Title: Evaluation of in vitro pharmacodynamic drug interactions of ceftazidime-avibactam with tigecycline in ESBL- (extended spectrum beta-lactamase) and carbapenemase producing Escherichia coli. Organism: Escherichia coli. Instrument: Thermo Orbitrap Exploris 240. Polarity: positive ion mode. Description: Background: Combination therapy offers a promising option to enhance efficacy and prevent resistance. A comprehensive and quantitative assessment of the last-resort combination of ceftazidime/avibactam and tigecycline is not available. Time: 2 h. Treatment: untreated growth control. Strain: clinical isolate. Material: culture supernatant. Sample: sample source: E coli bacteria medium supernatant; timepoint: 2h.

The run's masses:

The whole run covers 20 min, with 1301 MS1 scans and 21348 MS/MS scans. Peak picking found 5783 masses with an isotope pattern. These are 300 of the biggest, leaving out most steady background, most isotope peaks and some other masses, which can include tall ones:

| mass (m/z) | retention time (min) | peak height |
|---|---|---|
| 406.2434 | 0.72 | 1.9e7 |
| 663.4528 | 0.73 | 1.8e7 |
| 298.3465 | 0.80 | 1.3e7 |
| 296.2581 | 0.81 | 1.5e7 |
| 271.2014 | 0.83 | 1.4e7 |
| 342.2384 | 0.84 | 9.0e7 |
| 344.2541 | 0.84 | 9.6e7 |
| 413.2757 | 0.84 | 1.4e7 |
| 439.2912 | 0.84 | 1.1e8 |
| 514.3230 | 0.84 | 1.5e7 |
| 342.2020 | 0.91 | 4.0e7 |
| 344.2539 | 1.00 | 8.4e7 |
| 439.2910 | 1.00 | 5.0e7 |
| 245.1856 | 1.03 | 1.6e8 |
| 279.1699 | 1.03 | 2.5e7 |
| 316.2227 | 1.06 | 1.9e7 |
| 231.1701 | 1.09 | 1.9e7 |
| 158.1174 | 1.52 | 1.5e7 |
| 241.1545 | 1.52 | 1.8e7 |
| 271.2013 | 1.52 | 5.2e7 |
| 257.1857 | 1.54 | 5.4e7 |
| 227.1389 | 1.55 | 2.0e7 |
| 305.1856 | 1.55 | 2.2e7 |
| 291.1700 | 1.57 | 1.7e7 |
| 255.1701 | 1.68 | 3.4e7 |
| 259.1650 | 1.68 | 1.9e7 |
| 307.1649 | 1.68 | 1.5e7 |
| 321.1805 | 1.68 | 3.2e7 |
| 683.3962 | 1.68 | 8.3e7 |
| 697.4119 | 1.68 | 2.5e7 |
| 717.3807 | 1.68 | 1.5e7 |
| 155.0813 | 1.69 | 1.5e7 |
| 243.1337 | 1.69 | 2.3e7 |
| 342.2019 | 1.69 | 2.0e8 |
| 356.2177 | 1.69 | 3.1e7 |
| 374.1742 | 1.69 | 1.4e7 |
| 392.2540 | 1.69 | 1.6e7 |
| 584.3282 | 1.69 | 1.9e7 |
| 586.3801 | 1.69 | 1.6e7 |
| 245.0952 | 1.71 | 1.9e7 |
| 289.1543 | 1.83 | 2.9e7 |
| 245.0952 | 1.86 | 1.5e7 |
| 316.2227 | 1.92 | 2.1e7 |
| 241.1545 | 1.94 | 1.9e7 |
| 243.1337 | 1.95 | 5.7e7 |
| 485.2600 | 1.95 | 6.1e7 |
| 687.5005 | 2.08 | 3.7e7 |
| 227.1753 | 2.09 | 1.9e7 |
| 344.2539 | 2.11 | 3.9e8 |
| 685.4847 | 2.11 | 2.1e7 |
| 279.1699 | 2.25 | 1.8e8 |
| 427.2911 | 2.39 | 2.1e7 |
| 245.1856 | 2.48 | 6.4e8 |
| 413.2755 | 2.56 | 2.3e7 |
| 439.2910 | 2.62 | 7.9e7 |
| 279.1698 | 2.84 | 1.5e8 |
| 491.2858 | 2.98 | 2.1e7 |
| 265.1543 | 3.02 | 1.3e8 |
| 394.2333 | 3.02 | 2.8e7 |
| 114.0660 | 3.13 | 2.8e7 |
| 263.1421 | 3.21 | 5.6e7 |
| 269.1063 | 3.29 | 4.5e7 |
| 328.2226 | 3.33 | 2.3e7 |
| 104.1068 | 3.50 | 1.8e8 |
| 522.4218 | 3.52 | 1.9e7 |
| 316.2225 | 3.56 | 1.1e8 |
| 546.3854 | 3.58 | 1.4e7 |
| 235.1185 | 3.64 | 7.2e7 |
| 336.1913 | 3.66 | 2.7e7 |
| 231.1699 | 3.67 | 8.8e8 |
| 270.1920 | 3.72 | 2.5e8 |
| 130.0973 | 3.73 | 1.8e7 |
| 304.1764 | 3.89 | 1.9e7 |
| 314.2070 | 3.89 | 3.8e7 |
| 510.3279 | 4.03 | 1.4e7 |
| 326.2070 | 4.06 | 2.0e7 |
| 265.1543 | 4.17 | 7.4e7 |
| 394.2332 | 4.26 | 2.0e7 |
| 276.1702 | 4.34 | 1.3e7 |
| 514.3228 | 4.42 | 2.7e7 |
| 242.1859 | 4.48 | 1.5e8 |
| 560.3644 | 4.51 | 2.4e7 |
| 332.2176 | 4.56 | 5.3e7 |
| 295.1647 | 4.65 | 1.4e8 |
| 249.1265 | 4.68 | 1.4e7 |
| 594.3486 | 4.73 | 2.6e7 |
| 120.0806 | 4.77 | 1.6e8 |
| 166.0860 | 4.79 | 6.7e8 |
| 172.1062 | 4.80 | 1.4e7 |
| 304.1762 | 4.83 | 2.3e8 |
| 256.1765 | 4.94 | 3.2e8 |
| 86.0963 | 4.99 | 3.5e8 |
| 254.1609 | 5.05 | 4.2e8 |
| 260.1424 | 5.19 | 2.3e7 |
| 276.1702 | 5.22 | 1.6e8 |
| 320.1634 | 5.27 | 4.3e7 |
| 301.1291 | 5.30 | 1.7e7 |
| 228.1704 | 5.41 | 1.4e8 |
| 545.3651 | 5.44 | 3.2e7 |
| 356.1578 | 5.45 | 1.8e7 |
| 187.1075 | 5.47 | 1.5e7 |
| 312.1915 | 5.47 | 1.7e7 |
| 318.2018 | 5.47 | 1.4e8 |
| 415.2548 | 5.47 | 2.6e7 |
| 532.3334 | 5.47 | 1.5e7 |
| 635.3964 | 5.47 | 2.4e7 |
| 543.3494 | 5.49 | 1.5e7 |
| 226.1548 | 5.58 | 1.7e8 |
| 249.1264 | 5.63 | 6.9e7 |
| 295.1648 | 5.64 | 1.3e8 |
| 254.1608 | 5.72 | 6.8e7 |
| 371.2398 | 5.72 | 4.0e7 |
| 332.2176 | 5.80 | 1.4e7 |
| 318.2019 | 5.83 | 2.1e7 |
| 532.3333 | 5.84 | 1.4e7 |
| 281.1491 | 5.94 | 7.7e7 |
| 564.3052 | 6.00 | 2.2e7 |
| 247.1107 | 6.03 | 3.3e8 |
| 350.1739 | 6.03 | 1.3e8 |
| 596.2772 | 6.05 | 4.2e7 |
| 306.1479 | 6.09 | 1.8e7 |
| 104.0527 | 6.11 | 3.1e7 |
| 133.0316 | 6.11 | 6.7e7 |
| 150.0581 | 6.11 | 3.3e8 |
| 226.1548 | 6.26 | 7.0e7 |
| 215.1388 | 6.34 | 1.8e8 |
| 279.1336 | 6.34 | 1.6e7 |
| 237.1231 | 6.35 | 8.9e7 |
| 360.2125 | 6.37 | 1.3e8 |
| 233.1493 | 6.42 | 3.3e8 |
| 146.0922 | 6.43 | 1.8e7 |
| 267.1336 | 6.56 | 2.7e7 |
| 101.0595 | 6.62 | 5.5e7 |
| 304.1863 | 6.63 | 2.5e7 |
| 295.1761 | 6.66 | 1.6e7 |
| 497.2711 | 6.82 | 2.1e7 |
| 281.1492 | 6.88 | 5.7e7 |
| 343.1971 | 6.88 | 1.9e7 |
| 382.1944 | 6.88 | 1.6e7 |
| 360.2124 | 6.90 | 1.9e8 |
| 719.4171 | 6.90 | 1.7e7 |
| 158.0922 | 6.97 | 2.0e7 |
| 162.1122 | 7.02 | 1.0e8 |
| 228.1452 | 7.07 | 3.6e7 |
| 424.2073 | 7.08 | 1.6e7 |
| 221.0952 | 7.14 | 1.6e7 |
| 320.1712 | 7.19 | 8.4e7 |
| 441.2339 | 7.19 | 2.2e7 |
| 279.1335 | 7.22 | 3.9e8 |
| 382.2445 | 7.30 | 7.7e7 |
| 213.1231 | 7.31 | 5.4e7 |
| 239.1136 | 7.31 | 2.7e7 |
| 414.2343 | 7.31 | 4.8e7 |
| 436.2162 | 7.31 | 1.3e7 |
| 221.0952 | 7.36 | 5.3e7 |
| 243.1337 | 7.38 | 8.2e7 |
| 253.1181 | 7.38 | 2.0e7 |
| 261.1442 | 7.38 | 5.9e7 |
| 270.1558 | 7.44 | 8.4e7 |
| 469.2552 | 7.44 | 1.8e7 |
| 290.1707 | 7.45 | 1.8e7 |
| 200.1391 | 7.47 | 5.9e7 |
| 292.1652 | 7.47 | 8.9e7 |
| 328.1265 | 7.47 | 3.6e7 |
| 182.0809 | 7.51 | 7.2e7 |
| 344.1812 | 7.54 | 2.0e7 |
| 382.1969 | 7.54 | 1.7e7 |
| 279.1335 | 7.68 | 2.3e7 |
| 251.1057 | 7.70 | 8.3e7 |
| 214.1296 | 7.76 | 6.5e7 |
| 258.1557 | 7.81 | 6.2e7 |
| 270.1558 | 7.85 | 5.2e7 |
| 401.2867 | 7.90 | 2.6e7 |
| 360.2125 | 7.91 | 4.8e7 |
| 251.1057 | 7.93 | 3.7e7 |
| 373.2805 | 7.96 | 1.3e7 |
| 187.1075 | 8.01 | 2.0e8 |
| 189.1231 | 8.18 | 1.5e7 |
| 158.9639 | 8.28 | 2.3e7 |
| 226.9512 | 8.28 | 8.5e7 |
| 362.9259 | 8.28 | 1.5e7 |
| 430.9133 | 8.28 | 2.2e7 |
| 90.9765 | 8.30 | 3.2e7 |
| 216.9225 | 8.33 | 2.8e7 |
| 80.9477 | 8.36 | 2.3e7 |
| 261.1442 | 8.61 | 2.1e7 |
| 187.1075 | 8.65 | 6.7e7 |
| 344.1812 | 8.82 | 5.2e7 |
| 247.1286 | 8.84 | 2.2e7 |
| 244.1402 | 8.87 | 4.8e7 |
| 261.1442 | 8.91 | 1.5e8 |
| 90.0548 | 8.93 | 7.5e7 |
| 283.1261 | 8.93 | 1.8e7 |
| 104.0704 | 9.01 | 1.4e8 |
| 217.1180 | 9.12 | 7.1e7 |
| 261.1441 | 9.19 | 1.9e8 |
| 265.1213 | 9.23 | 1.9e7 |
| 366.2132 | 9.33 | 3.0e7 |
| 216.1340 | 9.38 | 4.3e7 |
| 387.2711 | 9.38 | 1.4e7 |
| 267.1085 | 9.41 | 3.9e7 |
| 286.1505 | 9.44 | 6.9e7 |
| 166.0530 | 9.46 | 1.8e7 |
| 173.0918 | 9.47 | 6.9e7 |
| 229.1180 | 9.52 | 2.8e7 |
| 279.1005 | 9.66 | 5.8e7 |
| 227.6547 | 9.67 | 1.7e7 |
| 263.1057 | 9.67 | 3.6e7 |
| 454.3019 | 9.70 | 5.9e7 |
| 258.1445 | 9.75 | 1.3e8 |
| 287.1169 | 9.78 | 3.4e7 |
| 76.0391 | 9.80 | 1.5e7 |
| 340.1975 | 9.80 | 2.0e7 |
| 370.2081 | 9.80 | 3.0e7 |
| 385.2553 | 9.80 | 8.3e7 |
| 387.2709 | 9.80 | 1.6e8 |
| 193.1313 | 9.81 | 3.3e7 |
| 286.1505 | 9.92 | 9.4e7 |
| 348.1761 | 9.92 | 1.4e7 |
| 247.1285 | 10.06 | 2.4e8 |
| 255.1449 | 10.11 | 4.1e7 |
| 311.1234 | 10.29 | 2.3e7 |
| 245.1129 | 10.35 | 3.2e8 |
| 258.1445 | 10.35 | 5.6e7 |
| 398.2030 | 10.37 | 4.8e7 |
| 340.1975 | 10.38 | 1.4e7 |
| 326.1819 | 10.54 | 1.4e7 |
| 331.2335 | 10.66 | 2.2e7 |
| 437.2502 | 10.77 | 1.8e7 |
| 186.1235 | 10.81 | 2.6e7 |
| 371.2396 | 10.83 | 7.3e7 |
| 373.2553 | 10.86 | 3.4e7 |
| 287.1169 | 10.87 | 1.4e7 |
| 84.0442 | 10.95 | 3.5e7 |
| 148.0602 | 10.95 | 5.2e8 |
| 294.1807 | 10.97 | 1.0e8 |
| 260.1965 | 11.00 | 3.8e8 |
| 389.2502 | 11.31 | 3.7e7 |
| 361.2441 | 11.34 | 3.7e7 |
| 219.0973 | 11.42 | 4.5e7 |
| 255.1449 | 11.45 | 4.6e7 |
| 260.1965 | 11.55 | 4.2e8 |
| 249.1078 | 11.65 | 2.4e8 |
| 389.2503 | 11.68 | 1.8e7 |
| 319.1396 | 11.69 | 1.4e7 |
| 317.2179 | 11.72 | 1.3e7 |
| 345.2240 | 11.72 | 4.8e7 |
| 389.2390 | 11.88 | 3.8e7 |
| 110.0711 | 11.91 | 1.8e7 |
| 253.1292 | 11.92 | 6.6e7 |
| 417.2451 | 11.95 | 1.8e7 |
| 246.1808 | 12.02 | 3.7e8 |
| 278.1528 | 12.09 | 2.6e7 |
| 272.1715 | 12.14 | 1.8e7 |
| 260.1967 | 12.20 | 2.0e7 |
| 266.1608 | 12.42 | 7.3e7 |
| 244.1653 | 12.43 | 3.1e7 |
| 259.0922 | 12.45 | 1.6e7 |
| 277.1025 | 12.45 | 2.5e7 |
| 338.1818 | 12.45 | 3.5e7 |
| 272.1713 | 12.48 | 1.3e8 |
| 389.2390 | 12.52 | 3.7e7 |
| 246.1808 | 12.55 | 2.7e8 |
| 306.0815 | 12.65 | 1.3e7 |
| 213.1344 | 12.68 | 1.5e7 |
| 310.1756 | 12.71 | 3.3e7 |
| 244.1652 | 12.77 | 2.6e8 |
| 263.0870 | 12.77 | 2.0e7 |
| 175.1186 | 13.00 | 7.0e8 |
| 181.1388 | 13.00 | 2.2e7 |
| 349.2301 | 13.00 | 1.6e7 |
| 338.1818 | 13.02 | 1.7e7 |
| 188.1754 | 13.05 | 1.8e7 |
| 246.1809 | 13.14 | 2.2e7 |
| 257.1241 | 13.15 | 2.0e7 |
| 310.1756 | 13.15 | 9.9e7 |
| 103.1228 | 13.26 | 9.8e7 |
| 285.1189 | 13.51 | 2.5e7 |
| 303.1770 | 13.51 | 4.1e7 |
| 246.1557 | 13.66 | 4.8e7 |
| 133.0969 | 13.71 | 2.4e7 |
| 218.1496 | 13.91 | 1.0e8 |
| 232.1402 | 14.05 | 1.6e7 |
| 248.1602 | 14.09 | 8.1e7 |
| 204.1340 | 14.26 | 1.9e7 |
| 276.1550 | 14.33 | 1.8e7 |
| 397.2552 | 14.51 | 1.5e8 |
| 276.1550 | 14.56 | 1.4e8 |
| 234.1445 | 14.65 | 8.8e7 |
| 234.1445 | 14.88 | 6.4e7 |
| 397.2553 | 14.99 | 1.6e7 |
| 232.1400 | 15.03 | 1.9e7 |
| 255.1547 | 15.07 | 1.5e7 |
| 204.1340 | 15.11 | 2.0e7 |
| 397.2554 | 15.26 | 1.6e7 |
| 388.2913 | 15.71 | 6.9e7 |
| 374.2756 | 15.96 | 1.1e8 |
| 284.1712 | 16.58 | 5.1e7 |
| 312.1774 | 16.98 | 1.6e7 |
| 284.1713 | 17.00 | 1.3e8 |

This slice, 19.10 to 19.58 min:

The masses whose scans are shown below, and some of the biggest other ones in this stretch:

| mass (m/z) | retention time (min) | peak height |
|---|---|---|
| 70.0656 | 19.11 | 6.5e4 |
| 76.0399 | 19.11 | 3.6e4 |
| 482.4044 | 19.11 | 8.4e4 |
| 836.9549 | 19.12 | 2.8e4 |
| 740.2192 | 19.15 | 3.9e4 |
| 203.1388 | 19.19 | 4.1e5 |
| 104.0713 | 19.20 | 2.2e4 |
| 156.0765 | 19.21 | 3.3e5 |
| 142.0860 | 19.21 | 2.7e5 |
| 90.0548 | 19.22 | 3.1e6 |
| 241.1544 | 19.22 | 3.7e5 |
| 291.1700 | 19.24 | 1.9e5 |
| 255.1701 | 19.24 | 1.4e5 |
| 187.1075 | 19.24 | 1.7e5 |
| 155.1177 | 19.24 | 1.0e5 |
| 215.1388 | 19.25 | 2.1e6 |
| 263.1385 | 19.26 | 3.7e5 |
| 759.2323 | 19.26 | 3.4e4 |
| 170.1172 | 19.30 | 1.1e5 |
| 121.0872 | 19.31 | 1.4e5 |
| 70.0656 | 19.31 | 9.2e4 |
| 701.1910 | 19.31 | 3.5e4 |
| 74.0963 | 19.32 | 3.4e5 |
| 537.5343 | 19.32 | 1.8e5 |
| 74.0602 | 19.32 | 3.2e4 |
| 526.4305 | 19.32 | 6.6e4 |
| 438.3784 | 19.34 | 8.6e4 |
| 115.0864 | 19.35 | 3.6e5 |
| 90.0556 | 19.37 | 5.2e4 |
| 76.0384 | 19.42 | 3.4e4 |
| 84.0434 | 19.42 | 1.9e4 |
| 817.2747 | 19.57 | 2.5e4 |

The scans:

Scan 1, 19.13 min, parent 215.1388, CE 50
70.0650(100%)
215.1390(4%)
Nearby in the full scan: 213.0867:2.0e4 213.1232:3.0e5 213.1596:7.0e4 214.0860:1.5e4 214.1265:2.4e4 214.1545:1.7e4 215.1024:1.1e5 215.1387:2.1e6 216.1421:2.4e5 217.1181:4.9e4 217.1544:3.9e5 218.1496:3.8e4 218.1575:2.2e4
Likely H-Pro-Val-OH, CC(C)C(NC(=O)C1CCCN1)C(=O)O or a close isomer (C10H18N2O3, [M+H]+). Class: Carboxylic acids and derivatives.
Peaks:
70.0650 C4H8N+ (loss of C6H11NO3)
215.1390 precursor

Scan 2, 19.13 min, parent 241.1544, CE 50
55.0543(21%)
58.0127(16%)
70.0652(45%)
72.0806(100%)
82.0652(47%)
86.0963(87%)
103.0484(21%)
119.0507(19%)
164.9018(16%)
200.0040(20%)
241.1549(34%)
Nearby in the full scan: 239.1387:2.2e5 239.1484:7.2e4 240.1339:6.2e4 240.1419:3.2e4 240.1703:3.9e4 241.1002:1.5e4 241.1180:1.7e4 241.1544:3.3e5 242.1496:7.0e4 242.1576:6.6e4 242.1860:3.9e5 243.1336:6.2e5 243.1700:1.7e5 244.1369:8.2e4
Composition C12H21N2O3+; not identified further.
Peaks:
55.0543 C4H7+ (loss of C8H14N2O3)
70.0652 C4H8N+ (loss of C8H13NO3)
72.0806 C4H10N+ (loss of C8H11NO3)
82.0652 C5H8N+ (loss of C7H13NO3)
86.0963 C5H12N+ (loss of C7H9NO3)
241.1549 precursor

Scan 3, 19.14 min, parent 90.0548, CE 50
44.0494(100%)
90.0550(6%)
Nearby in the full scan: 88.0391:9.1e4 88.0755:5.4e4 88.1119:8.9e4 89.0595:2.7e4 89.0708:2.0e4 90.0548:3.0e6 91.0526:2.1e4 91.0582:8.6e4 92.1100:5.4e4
Composition C3H8NO2+; not identified further.
Possible structures for C3H7NO2 [M+H]+ (probability):
Alanine, CC(N)C(=O)O, p=0.05
Sarcosine, CNCC(=O)O, p=0.05
beta-Alanine, NCCC(=O)O, p=0.03
none of these, p=0.87
Peaks:
44.0494 C2H6N+ (loss of CH2O2)
90.0550 precursor

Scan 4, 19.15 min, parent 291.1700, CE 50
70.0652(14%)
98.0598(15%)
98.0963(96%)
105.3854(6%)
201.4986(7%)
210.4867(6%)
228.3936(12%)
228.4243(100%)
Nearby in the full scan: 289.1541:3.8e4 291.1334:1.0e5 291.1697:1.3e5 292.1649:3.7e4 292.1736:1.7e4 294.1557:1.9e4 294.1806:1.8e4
Composition C16H23N2O3+; not identified further.
Peaks:
70.0652 C4H8N+
98.0598 C5H8NO+ (loss of C11H15NO2)
98.0963 C6H12N+ (loss of C10H11NO3)

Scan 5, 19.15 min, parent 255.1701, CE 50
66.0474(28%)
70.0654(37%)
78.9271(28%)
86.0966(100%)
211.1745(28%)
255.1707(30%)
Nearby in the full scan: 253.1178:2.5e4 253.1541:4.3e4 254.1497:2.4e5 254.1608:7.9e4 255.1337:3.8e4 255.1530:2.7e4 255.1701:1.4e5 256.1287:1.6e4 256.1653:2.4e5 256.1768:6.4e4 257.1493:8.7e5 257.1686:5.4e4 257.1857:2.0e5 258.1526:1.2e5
Ion formula probably C13H23N2O3+.
Peaks:
70.0654 C4H8N+ (loss of C9H15NO3)
86.0966 C5H12N+ (loss of C8H11NO3)
255.1707 precursor

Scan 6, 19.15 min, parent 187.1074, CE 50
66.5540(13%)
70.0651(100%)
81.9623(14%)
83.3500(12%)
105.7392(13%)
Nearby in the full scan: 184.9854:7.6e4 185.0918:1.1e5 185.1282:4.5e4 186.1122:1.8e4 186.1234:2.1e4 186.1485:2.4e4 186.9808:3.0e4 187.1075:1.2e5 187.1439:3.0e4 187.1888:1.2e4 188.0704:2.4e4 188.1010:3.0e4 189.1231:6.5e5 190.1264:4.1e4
C8H15N2O3+; most likely C8H14N2O3 as [M+H]+. No structure assigned. A better scan would help confirm this.
Possible structures for C8H14N2O3 [M+H]+ (probability):
Alanyl-proline, CC(N)C(=O)N1CCCC1C(=O)O, p=0.30
Methyl prolylglycinate, COC(=O)CNC(=O)C1CCCN1, p=0.05
none of these, p=0.65
Peaks:
70.0651 C4H8N+ (loss of C4H7NO3)

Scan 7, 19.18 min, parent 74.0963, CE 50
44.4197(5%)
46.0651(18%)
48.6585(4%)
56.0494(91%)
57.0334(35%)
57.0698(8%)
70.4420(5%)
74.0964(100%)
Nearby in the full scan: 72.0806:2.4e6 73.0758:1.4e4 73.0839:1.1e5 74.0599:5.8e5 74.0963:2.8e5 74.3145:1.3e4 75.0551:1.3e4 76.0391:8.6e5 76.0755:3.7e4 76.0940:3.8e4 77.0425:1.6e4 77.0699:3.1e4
C4H12N+; most likely C4H11N as [M+H]+. No structure assigned. The spectrum may be mixed.

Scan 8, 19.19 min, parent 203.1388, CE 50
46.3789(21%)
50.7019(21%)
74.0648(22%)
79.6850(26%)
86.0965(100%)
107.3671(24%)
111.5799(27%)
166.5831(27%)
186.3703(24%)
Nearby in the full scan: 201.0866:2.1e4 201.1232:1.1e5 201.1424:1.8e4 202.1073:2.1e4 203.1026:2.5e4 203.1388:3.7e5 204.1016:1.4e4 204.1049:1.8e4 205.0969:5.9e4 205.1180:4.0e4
Composition C9H19N2O3+; not identified further. A better scan would help confirm this. Much of the strong signal is not assigned to this ion.

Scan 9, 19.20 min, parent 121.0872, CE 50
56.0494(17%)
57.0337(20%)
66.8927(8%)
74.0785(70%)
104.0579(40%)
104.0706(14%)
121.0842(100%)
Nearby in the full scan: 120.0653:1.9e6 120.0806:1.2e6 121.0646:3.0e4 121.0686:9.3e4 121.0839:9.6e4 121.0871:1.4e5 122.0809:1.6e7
By mass alone: 56.0494 C3H6N+. The spectrum may be mixed.

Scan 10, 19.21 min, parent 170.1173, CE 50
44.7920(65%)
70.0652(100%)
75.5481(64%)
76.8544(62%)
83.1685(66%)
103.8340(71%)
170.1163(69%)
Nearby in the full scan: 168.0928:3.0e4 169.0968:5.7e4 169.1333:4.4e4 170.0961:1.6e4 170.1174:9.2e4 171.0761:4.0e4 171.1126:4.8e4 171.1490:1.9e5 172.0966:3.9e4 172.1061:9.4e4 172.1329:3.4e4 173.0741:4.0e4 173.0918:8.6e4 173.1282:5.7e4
Composition C9H16NO2+; not identified further. A better scan would help confirm this. Much of the strong signal is not assigned to this ion.

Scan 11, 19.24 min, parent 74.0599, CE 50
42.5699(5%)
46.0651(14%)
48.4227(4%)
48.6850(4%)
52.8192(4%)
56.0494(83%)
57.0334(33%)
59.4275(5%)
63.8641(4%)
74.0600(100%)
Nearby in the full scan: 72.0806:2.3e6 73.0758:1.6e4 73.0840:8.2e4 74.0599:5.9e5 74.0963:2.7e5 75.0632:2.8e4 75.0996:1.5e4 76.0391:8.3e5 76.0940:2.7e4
C3H8NO+; most likely C3H7NO as [M+H]+. No structure assigned.
Possible structures for C3H7NO [M+H]+ (probability):
Aminoacetone, CC(=O)CN, p=0.39
Propanamide, CCC(N)=O, p=0.09
2-aminoprop-2-en-1-ol, C=C(N)CO, p=0.03
none of these, p=0.49
Peaks:
46.0651 C2H8N+ (loss of CO)
56.0494 C3H6N+ (loss of H2O)
57.0334 C3H5O+ (loss of NH3)
74.0600 precursor

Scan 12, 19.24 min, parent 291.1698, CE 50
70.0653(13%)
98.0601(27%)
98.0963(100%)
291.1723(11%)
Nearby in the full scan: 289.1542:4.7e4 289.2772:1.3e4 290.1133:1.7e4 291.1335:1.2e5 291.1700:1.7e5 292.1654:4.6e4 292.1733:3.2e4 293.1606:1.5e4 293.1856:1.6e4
Tentatively ethyl piperidinoacetylaminobenzoate, CCOC(=O)c1ccc(NC(=O)CN2CCCCC2)cc1 or a related isomer (C16H22N2O3, [M+H]+). Class: Benzene and substituted derivatives.
Possible structures for C16H22N2O3 [M+H]+ (probability):
ethyl piperidinoacetylaminobenzoate, CCOC(=O)c1ccc(NC(=O)CN2CCCCC2)cc1, p=0.42
CN1CCCCC1C(=O)NC(Cc1ccccc1)C(=O)O, p=0.05
none of these, p=0.53
Peaks:
70.0653 C4H8N+
98.0601 C5H8NO+ (loss of C11H15NO2)
98.0963 C6H12N+ (loss of C10H11NO3)
291.1723 precursor

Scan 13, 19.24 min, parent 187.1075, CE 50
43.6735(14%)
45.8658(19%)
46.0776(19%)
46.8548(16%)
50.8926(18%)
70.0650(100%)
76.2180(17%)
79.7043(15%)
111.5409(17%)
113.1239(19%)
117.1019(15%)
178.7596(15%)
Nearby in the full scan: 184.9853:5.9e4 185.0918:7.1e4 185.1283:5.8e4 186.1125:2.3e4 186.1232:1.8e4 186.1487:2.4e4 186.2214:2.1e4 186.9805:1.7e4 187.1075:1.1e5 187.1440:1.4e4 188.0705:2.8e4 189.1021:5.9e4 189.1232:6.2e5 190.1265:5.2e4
C8H15N2O3+; most likely C8H14N2O3 as [M+H]+. No structure assigned. Much of the strong signal is not assigned to this ion.

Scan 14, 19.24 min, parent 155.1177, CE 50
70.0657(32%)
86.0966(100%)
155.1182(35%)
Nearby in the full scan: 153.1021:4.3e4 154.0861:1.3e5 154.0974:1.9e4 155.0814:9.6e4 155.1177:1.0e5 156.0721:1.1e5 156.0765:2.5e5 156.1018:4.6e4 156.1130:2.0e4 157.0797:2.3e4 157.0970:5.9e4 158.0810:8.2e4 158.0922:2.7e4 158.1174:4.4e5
C8H15N2O+; most likely C8H14N2O as [M+H]+. No structure assigned.
Peaks:
70.0657 C4H8N+ (loss of C4H7NO)
86.0966 C5H12N+ (loss of C3H3NO)
155.1182 precursor

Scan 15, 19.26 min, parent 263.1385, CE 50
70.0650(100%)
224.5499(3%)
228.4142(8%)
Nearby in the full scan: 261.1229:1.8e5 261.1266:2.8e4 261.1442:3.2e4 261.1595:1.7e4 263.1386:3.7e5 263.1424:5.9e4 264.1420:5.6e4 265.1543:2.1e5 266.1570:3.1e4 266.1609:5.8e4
C14H19N2O3+; most likely C14H18N2O3 as [M+H]+. No structure assigned. A better scan would help confirm this.
Possible structures for C14H18N2O3 [M+H]+ (probability):
Prolylyphenylalanine, O=C(O)C(Cc1ccccc1)NC(=O)C1CCCN1, p=0.29
none of these, p=0.71
Peaks:
70.0650 C4H8N+ (loss of C10H11NO3)

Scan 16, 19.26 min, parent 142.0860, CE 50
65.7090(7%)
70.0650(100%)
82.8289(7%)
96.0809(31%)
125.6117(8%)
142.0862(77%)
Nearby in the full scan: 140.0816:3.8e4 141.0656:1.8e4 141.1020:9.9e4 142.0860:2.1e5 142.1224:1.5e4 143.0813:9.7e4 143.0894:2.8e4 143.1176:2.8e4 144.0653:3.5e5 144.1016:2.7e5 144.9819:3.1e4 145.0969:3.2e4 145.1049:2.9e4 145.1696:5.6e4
Composition C7H12NO2+; not identified further.
Possible structures for C7H11NO2 [M+H]+ (probability):
CC1OC(=O)C2CCCN12, p=0.18
none of these, p=0.82
Peaks:
70.0650 C4H8N+ (loss of C3H4O2)
96.0809 C6H10N+ (loss of CH2O2)
142.0862 precursor

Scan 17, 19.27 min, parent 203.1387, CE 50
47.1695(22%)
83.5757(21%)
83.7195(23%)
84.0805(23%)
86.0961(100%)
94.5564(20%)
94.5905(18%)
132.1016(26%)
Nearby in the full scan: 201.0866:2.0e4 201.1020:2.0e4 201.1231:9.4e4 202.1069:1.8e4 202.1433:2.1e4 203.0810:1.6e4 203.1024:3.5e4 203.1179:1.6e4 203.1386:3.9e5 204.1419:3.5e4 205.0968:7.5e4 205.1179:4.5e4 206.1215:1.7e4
C9H19N2O3+; most likely C9H18N2O3 as [M+H]+. No structure assigned.
Possible structures for C9H18N2O3 [M+H]+ (probability):
Ala-Leu, CC(C)CC(NC(=O)C(C)N)C(=O)O, p=0.39
Ala-Ile, CCC(C)C(NC(=O)C(C)N)C(=O)O, p=0.10
none of these, p=0.51
Peaks:
84.0805 C5H10N+ (loss of C4H9NO3)
86.0961 C5H12N+ (loss of C4H7NO3)
132.1016 C6H14NO2+ (loss of C3H5NO)

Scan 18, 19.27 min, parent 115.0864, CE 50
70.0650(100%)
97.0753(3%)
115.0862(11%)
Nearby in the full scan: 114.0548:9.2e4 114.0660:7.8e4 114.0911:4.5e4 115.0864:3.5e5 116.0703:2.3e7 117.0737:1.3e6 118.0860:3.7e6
Composition C5H11N2O+; not identified further. Class: Carboxylic acids and derivatives.
Possible structures (probability):
3-aminopiperidin-2-one, NC1CCCNC1=O as [M+H]+, p=0.27
Ornithine, NCCCC(N)C(=O)O as [M+H-H2O]+, p=0.27
prolinamide, NC(=O)C1CCCN1 as [M+H]+, p=0.07
none of these, p=0.39
Peaks:
70.0650 C4H8N+ (loss of CH3NO)
115.0862 precursor

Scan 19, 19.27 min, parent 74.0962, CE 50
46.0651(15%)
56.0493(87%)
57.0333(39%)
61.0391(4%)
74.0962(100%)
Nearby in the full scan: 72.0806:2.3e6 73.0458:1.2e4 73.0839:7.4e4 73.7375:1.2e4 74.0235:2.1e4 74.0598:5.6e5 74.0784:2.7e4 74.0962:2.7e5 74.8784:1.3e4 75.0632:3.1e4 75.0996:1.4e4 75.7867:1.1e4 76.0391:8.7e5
C4H12N+; most likely C4H11N as [M+H]+. No structure assigned. The spectrum may be mixed.

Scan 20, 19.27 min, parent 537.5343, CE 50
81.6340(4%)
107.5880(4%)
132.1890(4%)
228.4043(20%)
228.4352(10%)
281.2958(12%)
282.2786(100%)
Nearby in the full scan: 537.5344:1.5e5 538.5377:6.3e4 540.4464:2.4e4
Composition C34H69N2O2+; not identified further.
Peaks:
282.2786 C18H36NO+

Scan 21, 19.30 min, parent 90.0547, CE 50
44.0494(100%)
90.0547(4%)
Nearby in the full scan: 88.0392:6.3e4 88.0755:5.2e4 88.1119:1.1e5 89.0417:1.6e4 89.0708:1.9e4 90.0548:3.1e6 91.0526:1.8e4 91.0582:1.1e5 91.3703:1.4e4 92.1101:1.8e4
Tentatively Alanine, CC(N)C(=O)O (C3H7NO2, [M+H]+).
Possible structures for C3H7NO2 [M+H]+ (probability):
Alanine, CC(N)C(=O)O, p=0.51
Sarcosine, CNCC(=O)O, p=0.13
none of these, p=0.36
Peaks:
44.0494 C2H6N+ (loss of CH2O2)
90.0547 precursor

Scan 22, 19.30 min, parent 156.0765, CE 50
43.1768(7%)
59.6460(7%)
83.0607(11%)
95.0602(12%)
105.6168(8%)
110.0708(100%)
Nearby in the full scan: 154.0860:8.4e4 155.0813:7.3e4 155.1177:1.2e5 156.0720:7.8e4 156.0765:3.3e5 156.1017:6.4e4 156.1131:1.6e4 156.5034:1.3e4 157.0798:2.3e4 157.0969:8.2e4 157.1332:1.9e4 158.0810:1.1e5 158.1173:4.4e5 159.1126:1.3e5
C6H9N3O2, seen as [M+H]+; assigned to histidine, NC(Cc1c[nH]cn1)C(=O)O. Class: Carboxylic acids and derivatives.
Possible structures for C6H9N3O2 [M+H]+ (probability):
histidine, NC(Cc1c[nH]cn1)C(=O)O, p=0.90
none of these, p=0.10
Peaks:
83.0607 C4H7N2+ (*Cc1c[nH]cn1)
95.0602 C5H7N2+ (loss of CH3NO2)
110.0708 C5H8N3+ histidine immonium

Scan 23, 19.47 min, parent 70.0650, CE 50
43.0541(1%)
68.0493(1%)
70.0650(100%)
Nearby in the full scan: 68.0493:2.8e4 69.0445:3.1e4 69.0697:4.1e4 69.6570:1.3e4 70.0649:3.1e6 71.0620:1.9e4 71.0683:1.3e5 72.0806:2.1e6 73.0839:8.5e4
Composition C4H8N+; not identified further. Possibly formed in the source.
Peaks:
43.0541 C3H7+ (loss of HCN)
70.0650 precursor

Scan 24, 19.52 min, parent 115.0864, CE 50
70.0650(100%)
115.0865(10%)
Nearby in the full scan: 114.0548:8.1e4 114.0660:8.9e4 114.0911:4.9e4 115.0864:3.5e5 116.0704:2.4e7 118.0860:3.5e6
Composition C5H11N2O+; not identified further.
Peaks:
70.0650 C4H8N+ (loss of CH3NO)
115.0865 precursor

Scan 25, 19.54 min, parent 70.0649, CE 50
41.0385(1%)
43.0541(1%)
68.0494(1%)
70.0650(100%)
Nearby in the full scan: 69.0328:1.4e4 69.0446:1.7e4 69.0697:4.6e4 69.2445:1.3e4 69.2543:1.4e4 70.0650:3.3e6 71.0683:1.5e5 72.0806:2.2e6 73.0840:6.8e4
Composition C4H8N+; not identified further. Possibly formed in the source.
Peaks:
41.0385 C3H5+ (loss of CH3N)
43.0541 C3H7+ (loss of HCN)
70.0650 precursor

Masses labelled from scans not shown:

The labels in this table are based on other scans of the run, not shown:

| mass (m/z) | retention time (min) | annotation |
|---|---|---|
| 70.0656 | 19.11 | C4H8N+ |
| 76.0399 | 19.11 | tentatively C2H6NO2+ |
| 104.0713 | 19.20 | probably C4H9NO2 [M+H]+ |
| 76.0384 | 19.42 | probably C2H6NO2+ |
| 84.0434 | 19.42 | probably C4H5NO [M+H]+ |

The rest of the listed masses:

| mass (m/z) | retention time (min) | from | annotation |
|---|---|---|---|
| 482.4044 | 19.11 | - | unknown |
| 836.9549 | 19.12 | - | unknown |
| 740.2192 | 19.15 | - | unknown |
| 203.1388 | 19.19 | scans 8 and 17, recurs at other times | probably C9H18N2O3 [M+H]+ (perhaps background, or a peak's tail) |
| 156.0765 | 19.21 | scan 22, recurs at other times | histidine, C6H9N3O2 [M+H]+ (perhaps background, or a peak's tail) |
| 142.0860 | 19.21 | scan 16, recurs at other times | C7H12NO2+ (perhaps background, or a peak's tail) |
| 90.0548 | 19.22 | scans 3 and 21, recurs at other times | tentatively Alanine, C3H7NO2 [M+H]+ (perhaps background, or a peak's tail) |
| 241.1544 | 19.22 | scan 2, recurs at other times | C12H21N2O3+ (perhaps background, or a peak's tail) |
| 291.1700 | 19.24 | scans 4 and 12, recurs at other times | tentatively ethyl piperidinoacetylaminobenzoate or an isomer, C16H22N2O3 [M+H]+ (perhaps background, or a peak's tail) |
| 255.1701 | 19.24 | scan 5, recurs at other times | tentatively C13H23N2O3+ (perhaps background, or a peak's tail) |
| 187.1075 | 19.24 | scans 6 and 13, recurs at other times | probably C8H14N2O3 [M+H]+ (perhaps background, or a peak's tail) |
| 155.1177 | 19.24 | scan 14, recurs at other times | probably C8H14N2O [M+H]+ (perhaps background, or a peak's tail) |
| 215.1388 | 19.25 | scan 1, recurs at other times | likely H-Pro-Val-OH or an isomer, C10H18N2O3 [M+H]+ (perhaps background, or a peak's tail) |
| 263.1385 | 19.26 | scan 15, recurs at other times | probably C14H18N2O3 [M+H]+ (perhaps background, or a peak's tail) |
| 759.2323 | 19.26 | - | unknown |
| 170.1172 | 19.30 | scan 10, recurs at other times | probably C9H16NO2+ (the spectrum may be mixed) (perhaps background, or a peak's tail) |
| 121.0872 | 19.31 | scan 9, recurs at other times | unknown (perhaps background, or a peak's tail) |
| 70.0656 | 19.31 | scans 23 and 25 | C4H8N+ |
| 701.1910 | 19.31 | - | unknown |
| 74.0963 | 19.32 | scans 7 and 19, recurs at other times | probably C4H11N [M+H]+ (the spectrum may be mixed) (perhaps background, or a peak's tail) |
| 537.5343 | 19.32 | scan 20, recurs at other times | C34H69N2O2+ (perhaps background, or a peak's tail) |
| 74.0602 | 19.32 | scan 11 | probably C3H7NO [M+H]+ |
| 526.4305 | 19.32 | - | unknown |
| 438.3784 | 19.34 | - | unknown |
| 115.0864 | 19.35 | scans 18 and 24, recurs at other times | C5H11N2O+ (perhaps background, or a peak's tail) |
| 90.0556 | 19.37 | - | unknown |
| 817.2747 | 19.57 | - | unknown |